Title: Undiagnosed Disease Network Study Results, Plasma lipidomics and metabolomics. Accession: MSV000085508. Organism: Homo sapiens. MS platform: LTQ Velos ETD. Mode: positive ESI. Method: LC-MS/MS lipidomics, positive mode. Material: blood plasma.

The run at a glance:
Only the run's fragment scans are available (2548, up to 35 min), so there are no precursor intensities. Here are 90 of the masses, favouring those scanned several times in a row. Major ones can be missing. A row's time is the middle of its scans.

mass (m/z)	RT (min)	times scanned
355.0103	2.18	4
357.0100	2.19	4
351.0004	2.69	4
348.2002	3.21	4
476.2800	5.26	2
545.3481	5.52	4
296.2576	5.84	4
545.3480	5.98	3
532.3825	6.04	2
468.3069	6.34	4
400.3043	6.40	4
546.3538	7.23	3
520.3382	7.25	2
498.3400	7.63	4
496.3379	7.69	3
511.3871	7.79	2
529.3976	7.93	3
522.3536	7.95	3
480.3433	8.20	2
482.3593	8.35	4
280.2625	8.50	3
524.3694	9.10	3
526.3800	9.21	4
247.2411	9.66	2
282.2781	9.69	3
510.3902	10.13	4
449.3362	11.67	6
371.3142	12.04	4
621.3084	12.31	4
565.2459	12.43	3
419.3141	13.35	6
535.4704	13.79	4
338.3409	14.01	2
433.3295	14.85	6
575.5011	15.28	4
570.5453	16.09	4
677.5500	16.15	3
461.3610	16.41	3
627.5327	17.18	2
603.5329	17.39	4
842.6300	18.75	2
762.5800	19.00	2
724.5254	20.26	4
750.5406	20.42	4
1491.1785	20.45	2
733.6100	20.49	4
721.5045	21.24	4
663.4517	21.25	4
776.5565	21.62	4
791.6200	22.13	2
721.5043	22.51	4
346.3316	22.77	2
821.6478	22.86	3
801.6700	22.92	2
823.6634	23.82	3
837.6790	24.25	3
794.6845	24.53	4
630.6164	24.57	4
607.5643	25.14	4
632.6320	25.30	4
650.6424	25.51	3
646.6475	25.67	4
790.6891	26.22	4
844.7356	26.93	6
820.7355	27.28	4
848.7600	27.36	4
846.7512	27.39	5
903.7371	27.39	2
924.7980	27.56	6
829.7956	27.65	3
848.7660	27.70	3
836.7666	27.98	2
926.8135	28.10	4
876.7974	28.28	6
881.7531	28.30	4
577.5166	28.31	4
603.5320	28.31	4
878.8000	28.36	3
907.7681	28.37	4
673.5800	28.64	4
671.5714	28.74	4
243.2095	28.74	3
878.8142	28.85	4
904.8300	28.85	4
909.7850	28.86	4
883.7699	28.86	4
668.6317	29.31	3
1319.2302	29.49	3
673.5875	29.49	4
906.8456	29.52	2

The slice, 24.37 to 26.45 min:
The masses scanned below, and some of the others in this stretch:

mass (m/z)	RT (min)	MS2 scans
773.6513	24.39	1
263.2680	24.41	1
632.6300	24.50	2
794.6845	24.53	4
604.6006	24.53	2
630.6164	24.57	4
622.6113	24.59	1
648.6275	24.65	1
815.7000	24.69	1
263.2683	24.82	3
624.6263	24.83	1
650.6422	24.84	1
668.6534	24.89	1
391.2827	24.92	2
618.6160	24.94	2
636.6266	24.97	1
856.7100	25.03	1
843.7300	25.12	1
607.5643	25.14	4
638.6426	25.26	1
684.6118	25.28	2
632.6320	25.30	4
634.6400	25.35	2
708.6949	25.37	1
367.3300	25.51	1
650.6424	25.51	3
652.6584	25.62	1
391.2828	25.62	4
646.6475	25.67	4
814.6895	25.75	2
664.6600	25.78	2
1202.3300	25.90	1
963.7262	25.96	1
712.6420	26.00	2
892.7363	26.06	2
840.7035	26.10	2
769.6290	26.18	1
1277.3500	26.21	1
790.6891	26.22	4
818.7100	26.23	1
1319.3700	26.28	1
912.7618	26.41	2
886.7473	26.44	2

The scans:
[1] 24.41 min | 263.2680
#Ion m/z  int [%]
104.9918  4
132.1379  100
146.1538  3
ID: Tentative composition C14H35N2O2+. (p = 0.74).
Annotated peaks: 132.1379: C7H18NO+

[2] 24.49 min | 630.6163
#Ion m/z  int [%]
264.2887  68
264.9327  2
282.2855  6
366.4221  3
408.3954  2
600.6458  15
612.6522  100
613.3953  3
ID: The ion is C42H80NO2+. A better scan would help confirm this. Much of the strong signal is not assigned to this ion.

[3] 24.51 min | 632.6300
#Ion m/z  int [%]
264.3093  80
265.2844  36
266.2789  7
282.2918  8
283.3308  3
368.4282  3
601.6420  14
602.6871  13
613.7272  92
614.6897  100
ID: The ion is C42H82NO2+. A better scan would help confirm this. Much of the strong signal is not assigned to this ion.

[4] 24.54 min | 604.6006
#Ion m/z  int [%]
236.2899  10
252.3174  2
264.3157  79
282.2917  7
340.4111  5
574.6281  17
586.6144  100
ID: Tentative composition C40H78NO2+. A better scan would help confirm this. Much of the strong signal is not assigned to this ion.

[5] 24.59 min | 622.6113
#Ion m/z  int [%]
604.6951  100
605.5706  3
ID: The ion is C40H80NO3+. A better scan would help confirm this. Much of the strong signal is not assigned to this ion.

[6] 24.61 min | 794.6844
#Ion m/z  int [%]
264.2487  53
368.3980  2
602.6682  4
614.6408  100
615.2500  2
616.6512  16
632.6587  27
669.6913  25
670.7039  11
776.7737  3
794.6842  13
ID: The ion is C48H92NO7+. A better scan would help confirm this.

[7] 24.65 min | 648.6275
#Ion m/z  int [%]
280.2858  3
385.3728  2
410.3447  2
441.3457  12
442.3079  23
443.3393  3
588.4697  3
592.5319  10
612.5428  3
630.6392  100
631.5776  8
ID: Tentative composition C42H82NO3+. A better scan would help confirm this.

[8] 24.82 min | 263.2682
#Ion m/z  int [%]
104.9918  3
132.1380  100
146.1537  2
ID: Tentative composition C14H35N2O2+. (p = 0.74).
Annotated peaks: 132.1380: C7H18NO+

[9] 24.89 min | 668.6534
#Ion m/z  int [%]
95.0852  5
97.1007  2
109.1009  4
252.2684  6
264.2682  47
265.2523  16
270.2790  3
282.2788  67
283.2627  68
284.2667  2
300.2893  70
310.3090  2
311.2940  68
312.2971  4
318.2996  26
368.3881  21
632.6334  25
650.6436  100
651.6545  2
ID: Probably Cer 42:0;O3, C42H85NO4, as [M+H]+. (p = 0.75).
Annotated peaks: 650.6436: C42H84NO3+; 632.6334: C42H82NO2+; 368.3881: C24H50NO+; 318.2996: C18H40NO3+; 311.2940: C20H39O2+; 300.2893: C18H38NO2+; 283.2627: C18H35O2+; 282.2788: C18H36NO+; 265.2523: C18H33O+; 264.2682: C18H34N+; 252.2684: C17H34N+; 95.0852: C7H11+

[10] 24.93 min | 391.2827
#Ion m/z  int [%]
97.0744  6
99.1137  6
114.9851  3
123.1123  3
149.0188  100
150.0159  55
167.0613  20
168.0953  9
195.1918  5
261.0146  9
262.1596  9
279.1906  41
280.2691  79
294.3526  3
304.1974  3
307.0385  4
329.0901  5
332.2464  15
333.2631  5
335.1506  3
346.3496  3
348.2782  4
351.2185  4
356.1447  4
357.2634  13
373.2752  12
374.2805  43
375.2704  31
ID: Tentative composition C24H39O4+. Much of the strong signal is not assigned to this ion.

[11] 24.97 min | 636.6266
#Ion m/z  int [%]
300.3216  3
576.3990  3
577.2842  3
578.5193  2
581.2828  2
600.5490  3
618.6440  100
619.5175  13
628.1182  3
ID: Tentative composition C41H82NO3+. A better scan would help confirm this. Much of the strong signal is not assigned to this ion.

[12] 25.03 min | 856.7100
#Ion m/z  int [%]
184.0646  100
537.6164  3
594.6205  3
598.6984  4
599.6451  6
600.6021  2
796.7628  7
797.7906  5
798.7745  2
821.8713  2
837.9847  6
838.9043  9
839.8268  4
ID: Tentative composition C50H99NO7P+. A better scan would help confirm this. (p = 0.75).
Annotated peaks: 599.6451: C43H83+

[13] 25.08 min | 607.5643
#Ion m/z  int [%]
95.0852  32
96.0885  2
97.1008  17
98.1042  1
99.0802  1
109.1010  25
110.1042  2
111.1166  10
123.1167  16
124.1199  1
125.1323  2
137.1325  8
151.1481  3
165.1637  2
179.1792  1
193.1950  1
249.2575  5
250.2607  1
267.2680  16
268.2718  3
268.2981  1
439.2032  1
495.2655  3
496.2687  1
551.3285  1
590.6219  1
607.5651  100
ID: The ion is C39H75O4+. (p = 1.00). Class: Glycerolipids.
Annotated peaks: 607.5651: C39H75O4+ (precursor); 267.2680: C18H35O+; 249.2575: C18H33+; 193.1950: C14H25+; 179.1792: C13H23+; 165.1637: C12H21+; 151.1481: C11H19+; 137.1325: C10H17+; 125.1323: C9H17+; 123.1167: C9H15+; 111.1166: C8H15+; 109.1010: C8H13+; 97.1008: C7H13+; 95.0852: C7H11+

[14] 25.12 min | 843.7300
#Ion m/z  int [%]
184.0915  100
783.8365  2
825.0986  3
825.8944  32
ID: Tentative composition C49H100N2O6P+. A better scan would help confirm this. Much of the strong signal is not assigned to this ion.

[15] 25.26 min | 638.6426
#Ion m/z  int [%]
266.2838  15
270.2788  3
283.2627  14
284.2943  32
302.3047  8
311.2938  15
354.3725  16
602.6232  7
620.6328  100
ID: Probably Cer 41:0;O2, C41H83NO3, as [M+H]+. (p = 0.81).
Annotated peaks: 620.6328: C41H82NO2+; 602.6232: C41H80NO+; 354.3725: C23H48NO+; 311.2938: C20H39O2+; 302.3047: C18H40NO2+; 284.2943: C18H38NO+; 283.2627: C18H35O2+; 266.2838: C18H36N+

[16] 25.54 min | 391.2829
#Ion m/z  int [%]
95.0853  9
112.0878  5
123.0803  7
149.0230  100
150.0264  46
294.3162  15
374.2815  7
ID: Likely formula C24H38O4 ([M+H]+, ion C24H39O4+). (p = 0.91). Class: Benzene and substituted derivatives.
Annotated peaks: 149.0230: C8H5O3+; 123.0803: C8H11O+; 95.0853: C7H11+
Ranked candidates for C24H38O4 [M+H]+: 0.05 Dioctyl Phthalate, CCCCCCCCOC(=O)c1ccccc1C(=O)OCCCCCCCC; 0.04 Diisooctyl phthalate, CC(C)CCCCCOC(=O)c1ccccc1C(=O)OCCCCCC(C)C; 0.03 Di-n-2-propylpentylphthalate, CCCC(CCC)COC(=O)c1ccccc1C(=O)OCC(CCC)CCC; 0.88 something else

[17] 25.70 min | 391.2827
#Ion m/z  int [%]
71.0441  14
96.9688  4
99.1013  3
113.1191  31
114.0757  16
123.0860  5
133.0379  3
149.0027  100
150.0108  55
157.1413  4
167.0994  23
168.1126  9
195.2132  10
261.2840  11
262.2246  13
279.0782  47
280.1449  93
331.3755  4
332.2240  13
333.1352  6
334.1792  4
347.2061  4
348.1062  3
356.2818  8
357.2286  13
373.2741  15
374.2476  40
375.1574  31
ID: Tentative composition C24H39O4+. Much of the strong signal is not assigned to this ion.

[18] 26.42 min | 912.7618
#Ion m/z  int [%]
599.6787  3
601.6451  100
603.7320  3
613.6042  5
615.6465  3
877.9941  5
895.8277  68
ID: Tentative composition C57H102NO7+. A better scan would help confirm this.

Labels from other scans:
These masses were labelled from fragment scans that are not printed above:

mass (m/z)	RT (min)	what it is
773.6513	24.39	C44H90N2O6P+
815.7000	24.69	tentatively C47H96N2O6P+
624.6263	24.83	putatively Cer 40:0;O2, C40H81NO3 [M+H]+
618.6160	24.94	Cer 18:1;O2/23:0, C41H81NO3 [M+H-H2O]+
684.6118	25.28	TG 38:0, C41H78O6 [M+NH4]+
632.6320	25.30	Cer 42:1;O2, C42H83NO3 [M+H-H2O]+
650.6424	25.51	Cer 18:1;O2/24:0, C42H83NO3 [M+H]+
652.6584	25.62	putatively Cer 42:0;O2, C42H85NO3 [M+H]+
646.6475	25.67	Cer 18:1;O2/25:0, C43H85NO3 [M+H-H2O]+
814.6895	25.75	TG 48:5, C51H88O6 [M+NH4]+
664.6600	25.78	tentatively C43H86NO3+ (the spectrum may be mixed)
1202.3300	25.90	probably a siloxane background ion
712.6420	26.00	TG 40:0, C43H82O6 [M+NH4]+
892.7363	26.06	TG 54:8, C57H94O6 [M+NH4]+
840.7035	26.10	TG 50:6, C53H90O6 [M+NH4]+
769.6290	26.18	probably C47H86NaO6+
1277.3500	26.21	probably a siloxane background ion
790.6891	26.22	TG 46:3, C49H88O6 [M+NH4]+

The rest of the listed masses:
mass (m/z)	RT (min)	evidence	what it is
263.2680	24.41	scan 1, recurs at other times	tentatively C14H35N2O2+ (perhaps background, or a peak's tail)
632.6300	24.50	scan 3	probably C42H82NO2+ (the spectrum may be mixed)
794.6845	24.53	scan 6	probably C48H92NO7+
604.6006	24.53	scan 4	tentatively C40H78NO2+ (the spectrum may be mixed)
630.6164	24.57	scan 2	probably C42H80NO2+ (the spectrum may be mixed)
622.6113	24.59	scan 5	probably C40H80NO3+ (the spectrum may be mixed)
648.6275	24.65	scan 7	tentatively C42H82NO3+
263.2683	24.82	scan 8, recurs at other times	tentatively C14H35N2O2+ (perhaps background, or a peak's tail)
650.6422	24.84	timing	probably [M+H-H2O]+ of the molecule that gives 668.6534 (likely Cer 42:0;O3)
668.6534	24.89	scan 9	likely Cer 42:0;O3, C42H85NO4 [M+H]+
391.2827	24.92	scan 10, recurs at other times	tentatively C24H39O4+ (the spectrum may be mixed) (perhaps background, or a peak's tail)
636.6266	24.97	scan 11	tentatively C41H82NO3+ (the spectrum may be mixed)
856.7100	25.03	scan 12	tentatively C50H99NO7P+
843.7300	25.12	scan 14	tentatively C49H100N2O6P+ (the spectrum may be mixed)
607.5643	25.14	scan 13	C39H75O4+
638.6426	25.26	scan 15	likely Cer 41:0;O2, C41H83NO3 [M+H]+
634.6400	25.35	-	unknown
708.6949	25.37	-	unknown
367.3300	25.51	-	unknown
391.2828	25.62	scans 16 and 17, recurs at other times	probably C24H38O4 [M+H]+ (perhaps background, or a peak's tail)
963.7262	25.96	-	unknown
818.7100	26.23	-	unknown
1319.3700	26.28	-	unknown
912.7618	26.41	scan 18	tentatively C57H102NO7+
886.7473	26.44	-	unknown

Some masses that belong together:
- At 24.89 min, 2 masses probably come from one molecule, likely Cer 42:0;O3 (C42H85NO4): 668.6534 [M+H]+ and 650.6422 [M+H-H2O]+.